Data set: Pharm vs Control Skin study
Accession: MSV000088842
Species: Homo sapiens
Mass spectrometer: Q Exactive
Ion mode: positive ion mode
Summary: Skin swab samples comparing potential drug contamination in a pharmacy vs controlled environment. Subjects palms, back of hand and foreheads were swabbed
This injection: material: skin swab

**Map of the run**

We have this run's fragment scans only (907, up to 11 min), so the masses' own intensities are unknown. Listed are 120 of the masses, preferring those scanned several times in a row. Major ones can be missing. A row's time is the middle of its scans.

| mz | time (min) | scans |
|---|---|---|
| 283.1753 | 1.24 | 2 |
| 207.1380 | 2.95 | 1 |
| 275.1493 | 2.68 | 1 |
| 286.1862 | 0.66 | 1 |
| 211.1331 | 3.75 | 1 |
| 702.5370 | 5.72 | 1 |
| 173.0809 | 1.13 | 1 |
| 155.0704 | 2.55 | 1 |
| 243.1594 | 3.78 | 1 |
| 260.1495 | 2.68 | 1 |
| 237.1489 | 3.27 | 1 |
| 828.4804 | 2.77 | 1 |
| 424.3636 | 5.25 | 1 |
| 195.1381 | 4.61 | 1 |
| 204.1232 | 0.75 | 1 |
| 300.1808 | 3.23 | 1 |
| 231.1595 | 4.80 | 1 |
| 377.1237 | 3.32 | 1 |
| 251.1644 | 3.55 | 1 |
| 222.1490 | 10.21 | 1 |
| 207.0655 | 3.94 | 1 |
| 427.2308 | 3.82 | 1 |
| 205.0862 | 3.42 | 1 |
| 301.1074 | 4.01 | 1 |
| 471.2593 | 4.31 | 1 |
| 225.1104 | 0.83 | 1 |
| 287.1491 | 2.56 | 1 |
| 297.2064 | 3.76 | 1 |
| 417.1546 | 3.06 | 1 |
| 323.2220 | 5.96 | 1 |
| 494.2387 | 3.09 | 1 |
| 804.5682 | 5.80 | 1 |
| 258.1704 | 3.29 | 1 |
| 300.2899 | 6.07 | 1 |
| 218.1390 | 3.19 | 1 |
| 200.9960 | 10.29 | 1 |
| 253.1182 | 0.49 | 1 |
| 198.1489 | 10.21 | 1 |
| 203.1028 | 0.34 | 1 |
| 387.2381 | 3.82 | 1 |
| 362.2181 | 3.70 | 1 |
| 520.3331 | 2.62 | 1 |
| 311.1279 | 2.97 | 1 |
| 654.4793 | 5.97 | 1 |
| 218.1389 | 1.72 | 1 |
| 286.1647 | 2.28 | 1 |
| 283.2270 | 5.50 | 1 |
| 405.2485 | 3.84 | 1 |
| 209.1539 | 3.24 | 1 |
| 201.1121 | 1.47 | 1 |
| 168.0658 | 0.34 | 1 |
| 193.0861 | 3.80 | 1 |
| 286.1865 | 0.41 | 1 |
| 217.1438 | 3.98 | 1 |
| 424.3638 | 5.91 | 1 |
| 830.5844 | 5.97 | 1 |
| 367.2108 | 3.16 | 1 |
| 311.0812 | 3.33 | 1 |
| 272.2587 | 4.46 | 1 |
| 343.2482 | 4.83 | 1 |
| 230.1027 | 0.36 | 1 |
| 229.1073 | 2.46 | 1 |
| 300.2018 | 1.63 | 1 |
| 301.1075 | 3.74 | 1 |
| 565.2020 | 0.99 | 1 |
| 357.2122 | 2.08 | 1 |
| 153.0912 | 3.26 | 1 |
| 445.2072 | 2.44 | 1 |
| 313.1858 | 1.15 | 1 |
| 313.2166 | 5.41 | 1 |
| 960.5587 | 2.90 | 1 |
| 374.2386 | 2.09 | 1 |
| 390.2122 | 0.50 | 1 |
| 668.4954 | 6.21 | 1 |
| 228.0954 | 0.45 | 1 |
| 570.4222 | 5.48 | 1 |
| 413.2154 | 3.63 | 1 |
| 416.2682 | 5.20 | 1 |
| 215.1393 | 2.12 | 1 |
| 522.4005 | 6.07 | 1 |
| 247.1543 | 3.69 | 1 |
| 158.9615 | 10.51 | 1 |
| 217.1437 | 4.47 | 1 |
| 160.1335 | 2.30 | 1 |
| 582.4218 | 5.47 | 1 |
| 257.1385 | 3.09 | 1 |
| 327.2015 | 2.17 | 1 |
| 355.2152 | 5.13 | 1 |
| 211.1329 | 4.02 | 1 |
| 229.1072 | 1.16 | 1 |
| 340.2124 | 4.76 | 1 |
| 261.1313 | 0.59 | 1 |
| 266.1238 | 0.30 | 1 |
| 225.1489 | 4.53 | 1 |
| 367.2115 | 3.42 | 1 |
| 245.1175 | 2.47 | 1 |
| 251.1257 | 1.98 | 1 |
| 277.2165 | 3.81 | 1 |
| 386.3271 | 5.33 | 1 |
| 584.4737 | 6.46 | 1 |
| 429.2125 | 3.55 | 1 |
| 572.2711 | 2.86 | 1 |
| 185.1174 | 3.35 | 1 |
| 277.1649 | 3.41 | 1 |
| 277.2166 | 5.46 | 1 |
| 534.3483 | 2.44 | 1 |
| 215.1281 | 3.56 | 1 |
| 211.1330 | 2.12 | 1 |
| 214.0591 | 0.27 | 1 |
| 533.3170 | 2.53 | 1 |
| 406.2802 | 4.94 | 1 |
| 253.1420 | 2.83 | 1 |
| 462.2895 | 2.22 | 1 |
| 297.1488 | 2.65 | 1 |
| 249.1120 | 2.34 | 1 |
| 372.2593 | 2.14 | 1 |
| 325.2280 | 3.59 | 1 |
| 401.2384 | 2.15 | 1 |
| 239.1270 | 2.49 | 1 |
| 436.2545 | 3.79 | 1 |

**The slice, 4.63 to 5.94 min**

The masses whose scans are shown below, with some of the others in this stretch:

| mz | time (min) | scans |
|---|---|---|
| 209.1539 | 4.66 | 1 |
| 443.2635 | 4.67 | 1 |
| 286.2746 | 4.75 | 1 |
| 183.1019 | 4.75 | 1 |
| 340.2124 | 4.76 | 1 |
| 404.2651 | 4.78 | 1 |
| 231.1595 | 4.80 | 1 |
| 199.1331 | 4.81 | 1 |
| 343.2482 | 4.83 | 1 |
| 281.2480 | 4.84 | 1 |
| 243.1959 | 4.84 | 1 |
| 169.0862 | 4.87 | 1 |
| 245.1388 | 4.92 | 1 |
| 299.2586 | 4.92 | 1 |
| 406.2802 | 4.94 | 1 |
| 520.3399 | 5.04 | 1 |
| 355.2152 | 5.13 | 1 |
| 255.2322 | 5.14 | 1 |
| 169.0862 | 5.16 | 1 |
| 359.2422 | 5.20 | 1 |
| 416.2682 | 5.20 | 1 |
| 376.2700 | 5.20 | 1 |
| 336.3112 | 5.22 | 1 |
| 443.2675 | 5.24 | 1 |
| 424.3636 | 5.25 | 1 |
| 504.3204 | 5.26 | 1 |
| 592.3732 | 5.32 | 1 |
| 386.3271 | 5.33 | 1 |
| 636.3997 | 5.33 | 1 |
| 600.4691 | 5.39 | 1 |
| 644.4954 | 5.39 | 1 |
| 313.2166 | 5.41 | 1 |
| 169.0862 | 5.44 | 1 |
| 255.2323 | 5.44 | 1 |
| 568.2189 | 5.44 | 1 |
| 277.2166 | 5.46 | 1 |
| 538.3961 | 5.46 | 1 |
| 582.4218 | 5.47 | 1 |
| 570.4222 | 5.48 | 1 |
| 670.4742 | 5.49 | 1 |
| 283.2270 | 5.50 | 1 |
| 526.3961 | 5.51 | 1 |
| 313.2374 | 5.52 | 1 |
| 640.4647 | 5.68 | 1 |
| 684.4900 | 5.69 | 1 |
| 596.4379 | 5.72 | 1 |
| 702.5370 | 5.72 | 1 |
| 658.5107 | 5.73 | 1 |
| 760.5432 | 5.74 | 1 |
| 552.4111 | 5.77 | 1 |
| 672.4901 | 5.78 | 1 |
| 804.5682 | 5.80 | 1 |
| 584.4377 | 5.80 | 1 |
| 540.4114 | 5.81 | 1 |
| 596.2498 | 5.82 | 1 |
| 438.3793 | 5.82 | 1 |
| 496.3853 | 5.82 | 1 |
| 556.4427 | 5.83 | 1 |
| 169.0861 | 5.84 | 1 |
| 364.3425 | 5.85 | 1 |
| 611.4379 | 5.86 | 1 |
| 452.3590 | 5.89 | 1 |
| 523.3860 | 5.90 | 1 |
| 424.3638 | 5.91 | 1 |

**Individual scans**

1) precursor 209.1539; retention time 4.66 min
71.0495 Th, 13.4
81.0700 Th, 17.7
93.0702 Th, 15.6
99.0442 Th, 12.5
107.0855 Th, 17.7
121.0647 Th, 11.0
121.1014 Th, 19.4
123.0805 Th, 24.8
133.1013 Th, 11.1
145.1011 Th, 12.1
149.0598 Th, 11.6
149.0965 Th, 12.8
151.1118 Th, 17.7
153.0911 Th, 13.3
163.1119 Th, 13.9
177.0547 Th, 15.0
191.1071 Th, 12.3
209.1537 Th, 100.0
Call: Ion formula C13H21O2+; adduct and structure open. (p = 1.00)

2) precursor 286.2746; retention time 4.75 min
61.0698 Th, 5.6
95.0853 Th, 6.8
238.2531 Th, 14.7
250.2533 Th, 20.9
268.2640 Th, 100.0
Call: Ion C17H36NO2+, likely [M+H]+ of C17H35NO2; structure open. (p = 0.98)

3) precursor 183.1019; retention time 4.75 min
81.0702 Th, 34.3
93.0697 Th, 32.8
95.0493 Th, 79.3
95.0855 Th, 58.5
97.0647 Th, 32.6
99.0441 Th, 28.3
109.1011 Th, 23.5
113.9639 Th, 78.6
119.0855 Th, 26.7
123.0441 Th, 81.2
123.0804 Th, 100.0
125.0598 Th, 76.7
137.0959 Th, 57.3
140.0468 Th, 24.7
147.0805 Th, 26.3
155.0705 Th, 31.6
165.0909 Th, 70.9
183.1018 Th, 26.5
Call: Ion formula C10H15O3+; adduct and structure open. (p = 1.00)

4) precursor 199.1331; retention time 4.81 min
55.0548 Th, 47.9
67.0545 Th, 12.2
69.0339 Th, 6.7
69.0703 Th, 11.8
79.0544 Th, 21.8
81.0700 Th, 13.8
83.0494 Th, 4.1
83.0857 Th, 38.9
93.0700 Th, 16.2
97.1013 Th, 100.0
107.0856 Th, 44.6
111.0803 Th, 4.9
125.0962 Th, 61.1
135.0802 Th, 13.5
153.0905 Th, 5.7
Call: Ion formula C11H19O3+; adduct and structure open. (p = 1.00)

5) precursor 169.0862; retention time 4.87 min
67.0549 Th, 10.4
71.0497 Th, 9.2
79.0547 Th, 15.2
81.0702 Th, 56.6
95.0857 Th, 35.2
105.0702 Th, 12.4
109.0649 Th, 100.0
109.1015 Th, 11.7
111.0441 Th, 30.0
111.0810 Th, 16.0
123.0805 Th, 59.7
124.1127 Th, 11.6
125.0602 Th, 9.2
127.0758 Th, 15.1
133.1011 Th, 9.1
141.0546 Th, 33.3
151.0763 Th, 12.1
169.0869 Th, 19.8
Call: Ion C9H13O3+, likely [M+H]+ of C9H12O3; structure open. (p = 0.76).
Candidates for C9H12O3 [M+H]+, with the chance of each:
- 3-methyl-2-(3-oxobutyl)-2H-furan-5-one, CC(=O)CCC1OC(=O)C=C1C, p=24%
- CC(=O)CCC1=C(C)COC1=O (in silico), p=8%
- 3,5-dimethyl-5-(2-oxopropyl)furan-2-one, CC(=O)CC1(C)C=C(C)C(=O)O1, p=5%
- 2-(3-oxobutyl)cyclopentane-1,3-dione, CC(=O)CCC1C(=O)CCC1=O, p=3%
- something else, p=60%

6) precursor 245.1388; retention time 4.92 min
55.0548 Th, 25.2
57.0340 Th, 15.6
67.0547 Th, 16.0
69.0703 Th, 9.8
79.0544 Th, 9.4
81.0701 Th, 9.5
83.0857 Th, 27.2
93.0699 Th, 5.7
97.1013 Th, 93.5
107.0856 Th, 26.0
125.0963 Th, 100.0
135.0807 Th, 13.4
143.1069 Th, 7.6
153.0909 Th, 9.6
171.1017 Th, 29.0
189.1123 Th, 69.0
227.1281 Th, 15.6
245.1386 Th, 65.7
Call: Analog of Diethyl 2-methyl-3-oxosuccinate (CCOC(=O)C(=O)C(C)C(=O)OCC); mass difference +42.0470, +C3H6. So [M+H]+ of C12H20O5. The formula is firmer than the structure.

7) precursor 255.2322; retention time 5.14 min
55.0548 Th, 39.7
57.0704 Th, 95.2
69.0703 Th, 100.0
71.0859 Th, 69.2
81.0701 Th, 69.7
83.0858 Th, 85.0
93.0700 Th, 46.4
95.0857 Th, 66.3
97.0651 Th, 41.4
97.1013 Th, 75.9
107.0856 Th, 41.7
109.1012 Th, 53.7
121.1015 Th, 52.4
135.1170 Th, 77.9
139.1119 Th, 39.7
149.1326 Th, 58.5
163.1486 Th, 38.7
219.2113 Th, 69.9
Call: Ion formula C16H31O2+; adduct and structure open. (p = 1.00) Likely class: Fatty Acyls.

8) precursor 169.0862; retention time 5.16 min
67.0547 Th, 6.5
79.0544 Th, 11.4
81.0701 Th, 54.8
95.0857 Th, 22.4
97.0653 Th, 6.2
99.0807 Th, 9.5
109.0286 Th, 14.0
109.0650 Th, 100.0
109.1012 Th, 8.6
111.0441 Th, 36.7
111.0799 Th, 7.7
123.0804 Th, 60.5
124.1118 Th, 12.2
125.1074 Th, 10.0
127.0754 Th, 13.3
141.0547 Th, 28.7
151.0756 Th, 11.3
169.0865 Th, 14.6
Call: Ion C9H13O3+, likely [M+H]+ of C9H12O3; structure open. (p = 0.79).
Candidates for C9H12O3 [M+H]+, with the chance of each:
- 3-methyl-2-(3-oxobutyl)-2H-furan-5-one, CC(=O)CCC1OC(=O)C=C1C, p=24%
- CC(=O)CCC1=C(C)COC1=O (in silico), p=8%
- 3,5-dimethyl-5-(2-oxopropyl)furan-2-one, CC(=O)CC1(C)C=C(C)C(=O)O1, p=5%
- 2-(3-oxobutyl)cyclopentane-1,3-dione, CC(=O)CCC1C(=O)CCC1=O, p=3%
- something else, p=60%

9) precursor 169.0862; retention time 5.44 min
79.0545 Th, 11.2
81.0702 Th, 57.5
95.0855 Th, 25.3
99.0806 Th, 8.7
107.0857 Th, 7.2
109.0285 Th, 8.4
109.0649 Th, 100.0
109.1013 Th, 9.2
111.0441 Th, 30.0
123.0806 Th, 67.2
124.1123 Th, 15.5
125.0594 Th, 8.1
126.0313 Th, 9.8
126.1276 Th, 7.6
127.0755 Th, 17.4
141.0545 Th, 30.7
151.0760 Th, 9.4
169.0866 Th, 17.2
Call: Ion C9H13O3+, likely [M+H]+ of C9H12O3; structure open. (p = 0.78).
Candidates for C9H12O3 [M+H]+, with the chance of each:
- 3-methyl-2-(3-oxobutyl)-2H-furan-5-one, CC(=O)CCC1OC(=O)C=C1C, p=24%
- CC(=O)CCC1=C(C)COC1=O (in silico), p=8%
- 3,5-dimethyl-5-(2-oxopropyl)furan-2-one, CC(=O)CC1(C)C=C(C)C(=O)O1, p=5%
- 2-(3-oxobutyl)cyclopentane-1,3-dione, CC(=O)CCC1C(=O)CCC1=O, p=3%
- something else, p=60%

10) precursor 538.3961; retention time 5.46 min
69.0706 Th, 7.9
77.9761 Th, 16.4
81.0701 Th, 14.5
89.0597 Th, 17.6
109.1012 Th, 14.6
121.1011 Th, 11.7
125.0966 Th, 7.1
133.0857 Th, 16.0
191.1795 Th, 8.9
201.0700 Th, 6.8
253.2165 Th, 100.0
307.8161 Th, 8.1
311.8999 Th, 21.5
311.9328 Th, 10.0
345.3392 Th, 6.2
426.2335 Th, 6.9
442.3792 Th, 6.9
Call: Fragments with one fitting formula: 133.0857 C6H13O3+, 121.1011 C9H13+, 109.1012 C8H13+, 89.0597 C4H9O2+, 81.0701 C6H9+. Often a marker: 133.0857 (polyethylene glycol unit), 89.0597 (polyethylene glycol unit); isomers are possible. Tentative formulas, best first: C27H56NO9+, score 0.36. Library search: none.

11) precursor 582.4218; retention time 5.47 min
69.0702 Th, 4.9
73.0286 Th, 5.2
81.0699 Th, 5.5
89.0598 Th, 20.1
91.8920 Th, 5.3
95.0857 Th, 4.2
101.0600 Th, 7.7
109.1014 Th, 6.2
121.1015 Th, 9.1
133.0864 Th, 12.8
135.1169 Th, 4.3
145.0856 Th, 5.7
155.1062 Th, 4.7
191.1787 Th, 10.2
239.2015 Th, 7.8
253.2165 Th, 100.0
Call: Ion formula probably C29H60NO10+. This ion alone may not settle the call. (p = 0.54)

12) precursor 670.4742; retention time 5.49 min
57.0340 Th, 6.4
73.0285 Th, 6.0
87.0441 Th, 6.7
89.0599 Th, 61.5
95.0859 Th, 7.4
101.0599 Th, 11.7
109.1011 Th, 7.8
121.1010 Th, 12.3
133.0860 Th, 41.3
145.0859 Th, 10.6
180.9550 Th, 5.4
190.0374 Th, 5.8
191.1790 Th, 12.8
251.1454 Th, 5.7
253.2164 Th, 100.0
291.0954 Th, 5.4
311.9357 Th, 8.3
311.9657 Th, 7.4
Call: Fragments with one fitting formula: 145.0859 C7H13O3+, 133.0860 C6H13O3+, 121.1010 C9H13+, 101.0599 C5H9O2+, 89.0599 C4H9O2+. Often a marker: 133.0860 (polyethylene glycol unit), 89.0599 (polyethylene glycol unit); isomers are possible. Formula: undetermined. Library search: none.

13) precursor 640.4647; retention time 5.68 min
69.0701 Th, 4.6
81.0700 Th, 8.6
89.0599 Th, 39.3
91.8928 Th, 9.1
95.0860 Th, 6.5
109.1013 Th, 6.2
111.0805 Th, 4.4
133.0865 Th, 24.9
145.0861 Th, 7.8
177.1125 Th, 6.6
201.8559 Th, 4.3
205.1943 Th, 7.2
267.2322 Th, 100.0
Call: Ion formula probably C32H66NO11+. The call may need more than this one scan. (p = 0.71)

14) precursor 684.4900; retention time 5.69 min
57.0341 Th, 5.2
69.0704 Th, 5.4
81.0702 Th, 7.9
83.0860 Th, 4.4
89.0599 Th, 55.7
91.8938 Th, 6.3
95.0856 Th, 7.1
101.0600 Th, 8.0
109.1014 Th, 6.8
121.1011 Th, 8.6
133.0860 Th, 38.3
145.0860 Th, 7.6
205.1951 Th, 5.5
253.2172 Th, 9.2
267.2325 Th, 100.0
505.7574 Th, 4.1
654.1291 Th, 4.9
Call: Ion formula probably C34H70NO12+. The call may need more than this one scan. (p = 0.62)

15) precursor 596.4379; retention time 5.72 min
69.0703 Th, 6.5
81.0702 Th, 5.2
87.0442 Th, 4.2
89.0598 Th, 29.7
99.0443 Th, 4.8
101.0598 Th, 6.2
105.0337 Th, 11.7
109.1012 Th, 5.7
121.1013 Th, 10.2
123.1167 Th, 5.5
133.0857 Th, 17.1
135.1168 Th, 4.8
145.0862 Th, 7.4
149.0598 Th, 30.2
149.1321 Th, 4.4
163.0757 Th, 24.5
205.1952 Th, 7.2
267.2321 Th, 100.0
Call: Ion formula probably C30H62NO10+. This ion alone may not settle the call. (p = 0.63)

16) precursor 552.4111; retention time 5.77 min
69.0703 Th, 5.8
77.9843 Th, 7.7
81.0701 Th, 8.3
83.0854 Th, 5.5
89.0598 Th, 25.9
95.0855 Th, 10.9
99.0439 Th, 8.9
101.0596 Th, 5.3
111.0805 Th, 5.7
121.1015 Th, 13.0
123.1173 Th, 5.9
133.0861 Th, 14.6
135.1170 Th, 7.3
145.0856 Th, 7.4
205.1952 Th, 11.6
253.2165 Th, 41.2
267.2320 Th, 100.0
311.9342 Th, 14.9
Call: Ion formula probably C28H58NO9+. This ion alone may not settle the call. (p = 0.85)

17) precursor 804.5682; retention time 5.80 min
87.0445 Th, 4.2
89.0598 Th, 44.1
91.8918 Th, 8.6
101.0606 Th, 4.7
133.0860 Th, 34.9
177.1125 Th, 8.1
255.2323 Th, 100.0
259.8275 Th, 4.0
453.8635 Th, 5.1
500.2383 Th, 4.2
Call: Fragments with one fitting formula: 133.0860 C6H13O3+, 89.0598 C4H9O2+. Often a marker: 133.0860 (polyethylene glycol unit), 89.0598 (polyethylene glycol unit); isomers are possible. Formula: undetermined. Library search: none.

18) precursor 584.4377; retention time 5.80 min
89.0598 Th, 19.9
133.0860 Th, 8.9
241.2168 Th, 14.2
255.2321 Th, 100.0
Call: Ion formula probably C29H62NO10+. (p = 0.66)

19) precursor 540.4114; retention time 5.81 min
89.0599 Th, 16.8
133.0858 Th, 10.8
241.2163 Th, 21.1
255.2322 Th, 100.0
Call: Ion formula probably C27H58NO9+. The call may need more than this one scan. (p = 0.56).
Candidates for C27H54O9 [M+NH4]+, with the chance of each:
- CCCCCCCCCCCC(=O)OCCOCCOCCOCCOCCOCCOCCOC, p=21%
- something else, p=79%

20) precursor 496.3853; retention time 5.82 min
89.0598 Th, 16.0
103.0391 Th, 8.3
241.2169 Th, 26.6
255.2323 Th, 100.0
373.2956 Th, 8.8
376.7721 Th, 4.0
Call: Ion formula probably C25H54NO8+. This ion alone may not settle the call. (p = 0.74)

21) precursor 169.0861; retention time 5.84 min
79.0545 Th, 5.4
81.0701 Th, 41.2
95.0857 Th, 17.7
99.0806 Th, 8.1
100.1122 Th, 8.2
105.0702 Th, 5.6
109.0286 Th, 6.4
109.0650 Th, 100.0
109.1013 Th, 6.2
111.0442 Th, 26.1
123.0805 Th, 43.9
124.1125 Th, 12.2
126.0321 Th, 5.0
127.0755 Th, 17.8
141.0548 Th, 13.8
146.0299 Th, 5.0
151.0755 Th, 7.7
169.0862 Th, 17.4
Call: Ion C9H13O3+, likely [M+H]+ of C9H12O3; structure open. (p = 0.79).
Candidates for C9H12O3 [M+H]+, with the chance of each:
- 3-methyl-2-(3-oxobutyl)-2H-furan-5-one, CC(=O)CCC1OC(=O)C=C1C, p=24%
- CC(=O)CCC1=C(C)COC1=O (in silico), p=8%
- 3,5-dimethyl-5-(2-oxopropyl)furan-2-one, CC(=O)CC1(C)C=C(C)C(=O)O1, p=5%
- 2-(3-oxobutyl)cyclopentane-1,3-dione, CC(=O)CCC1C(=O)CCC1=O, p=3%
- something else, p=60%

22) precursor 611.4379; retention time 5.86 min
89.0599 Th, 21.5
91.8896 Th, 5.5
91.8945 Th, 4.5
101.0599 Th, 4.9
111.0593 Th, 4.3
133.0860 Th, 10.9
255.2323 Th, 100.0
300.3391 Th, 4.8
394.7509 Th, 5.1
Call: Ion formula probably C31H63O11+. This ion alone may not settle the call. (p = 0.52)

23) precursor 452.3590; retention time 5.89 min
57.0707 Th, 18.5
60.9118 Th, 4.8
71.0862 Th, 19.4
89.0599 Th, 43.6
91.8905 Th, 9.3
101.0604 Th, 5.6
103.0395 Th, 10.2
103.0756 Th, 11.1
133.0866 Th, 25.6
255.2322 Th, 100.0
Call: Fragments with one fitting formula: 103.0756 C5H11O2+, 103.0395 C4H7O3+, 89.0599 C4H9O2+. Often a marker: 89.0599 (polyethylene glycol unit); isomers are possible. Formula: undetermined. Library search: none.

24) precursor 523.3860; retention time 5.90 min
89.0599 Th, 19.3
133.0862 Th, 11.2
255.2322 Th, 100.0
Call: Fragments with one fitting formula: 133.0862 C6H13O3+, 89.0599 C4H9O2+. Often a marker: 89.0599 (polyethylene glycol unit); isomers are possible. Formula: undetermined. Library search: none.

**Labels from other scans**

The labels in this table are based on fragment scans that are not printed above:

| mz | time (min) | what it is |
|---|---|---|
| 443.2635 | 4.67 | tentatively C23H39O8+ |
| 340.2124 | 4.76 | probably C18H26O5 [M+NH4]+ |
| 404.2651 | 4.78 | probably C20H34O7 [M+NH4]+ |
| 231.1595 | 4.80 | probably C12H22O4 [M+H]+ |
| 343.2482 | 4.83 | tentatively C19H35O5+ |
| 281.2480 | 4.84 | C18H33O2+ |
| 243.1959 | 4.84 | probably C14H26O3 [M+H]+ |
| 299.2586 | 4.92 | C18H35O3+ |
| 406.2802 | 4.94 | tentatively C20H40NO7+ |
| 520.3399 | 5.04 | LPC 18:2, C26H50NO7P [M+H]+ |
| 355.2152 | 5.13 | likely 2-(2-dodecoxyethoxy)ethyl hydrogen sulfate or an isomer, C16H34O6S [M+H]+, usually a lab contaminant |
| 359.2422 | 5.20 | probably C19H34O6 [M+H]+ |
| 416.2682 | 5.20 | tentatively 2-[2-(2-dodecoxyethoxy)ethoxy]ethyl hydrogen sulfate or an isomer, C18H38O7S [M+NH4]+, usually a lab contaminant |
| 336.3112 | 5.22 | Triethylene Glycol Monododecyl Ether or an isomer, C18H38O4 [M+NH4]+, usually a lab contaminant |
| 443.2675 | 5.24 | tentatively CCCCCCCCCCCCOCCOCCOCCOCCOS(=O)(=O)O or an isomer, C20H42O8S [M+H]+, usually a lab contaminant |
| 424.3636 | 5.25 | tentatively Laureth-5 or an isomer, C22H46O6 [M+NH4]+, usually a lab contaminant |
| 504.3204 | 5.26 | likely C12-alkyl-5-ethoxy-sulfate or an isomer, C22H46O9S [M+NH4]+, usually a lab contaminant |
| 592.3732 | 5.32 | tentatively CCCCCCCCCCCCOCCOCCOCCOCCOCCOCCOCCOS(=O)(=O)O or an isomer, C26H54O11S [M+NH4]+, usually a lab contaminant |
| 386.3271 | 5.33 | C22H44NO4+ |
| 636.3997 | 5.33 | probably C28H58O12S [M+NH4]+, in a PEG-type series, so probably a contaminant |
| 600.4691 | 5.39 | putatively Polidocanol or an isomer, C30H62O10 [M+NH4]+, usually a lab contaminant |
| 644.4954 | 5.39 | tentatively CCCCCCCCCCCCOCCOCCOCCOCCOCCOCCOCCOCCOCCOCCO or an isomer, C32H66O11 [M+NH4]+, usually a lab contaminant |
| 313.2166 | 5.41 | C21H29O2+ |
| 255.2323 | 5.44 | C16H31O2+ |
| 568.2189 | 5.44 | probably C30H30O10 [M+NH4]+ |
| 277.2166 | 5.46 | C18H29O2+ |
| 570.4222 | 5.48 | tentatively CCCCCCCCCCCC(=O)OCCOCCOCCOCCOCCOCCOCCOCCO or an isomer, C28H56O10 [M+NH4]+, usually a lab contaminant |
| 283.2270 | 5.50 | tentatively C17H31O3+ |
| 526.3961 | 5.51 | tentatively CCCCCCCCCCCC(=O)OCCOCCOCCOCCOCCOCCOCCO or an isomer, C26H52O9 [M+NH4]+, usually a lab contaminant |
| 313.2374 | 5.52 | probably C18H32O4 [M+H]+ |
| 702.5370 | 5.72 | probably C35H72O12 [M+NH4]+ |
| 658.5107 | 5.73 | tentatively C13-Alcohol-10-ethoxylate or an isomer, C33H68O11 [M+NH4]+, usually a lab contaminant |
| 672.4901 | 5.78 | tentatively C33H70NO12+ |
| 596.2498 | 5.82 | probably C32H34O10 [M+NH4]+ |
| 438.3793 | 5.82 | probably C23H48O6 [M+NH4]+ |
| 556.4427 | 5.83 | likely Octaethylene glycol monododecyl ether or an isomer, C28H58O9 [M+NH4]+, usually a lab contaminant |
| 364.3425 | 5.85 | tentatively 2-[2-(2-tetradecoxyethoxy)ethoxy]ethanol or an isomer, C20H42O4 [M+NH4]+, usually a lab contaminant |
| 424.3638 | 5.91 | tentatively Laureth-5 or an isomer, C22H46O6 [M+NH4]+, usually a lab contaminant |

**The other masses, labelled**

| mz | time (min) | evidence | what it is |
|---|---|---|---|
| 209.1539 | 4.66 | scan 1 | C13H21O2+ |
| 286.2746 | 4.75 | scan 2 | probably C17H35NO2 [M+H]+ |
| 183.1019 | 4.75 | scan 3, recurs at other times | C10H15O3+ (perhaps background, or a peak's tail) |
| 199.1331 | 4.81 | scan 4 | C11H19O3+ |
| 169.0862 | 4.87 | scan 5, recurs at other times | probably C9H12O3 [M+H]+ (perhaps background, or a peak's tail) |
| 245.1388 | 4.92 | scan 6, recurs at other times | probably C12H20O5 [M+H]+ (perhaps background, or a peak's tail) |
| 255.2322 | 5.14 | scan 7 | C16H31O2+ |
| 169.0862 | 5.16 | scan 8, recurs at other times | probably C9H12O3 [M+H]+ (perhaps background, or a peak's tail) |
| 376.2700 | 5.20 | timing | probably [M+NH4]+ of the molecule that gives 359.2422 (C19H34O6) |
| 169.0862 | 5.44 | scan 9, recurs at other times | probably C9H12O3 [M+H]+ (perhaps background, or a peak's tail) |
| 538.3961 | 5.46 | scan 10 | not assigned |
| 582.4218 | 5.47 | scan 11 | tentatively C29H60NO10+ |
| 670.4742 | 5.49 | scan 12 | not assigned |
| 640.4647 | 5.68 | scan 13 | tentatively C32H66NO11+ |
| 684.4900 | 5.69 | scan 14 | tentatively C34H70NO12+ |
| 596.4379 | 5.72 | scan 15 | tentatively C30H62NO10+ |
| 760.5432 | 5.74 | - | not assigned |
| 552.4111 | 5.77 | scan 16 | tentatively C28H58NO9+ |
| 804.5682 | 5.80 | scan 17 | not assigned |
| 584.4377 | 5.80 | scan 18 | tentatively C29H62NO10+ |
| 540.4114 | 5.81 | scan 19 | tentatively C27H58NO9+ |
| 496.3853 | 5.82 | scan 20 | tentatively C25H54NO8+ |
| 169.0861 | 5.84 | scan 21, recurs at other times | probably C9H12O3 [M+H]+ (perhaps background, or a peak's tail) |
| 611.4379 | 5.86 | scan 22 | tentatively C31H63O11+ |
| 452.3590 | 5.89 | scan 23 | not assigned |
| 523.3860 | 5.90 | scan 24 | not assigned |

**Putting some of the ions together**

- At 5.20 min, 2 masses probably come from one molecule, C19H34O6: 359.2422 [M+H]+ and 376.2700 [M+NH4]+.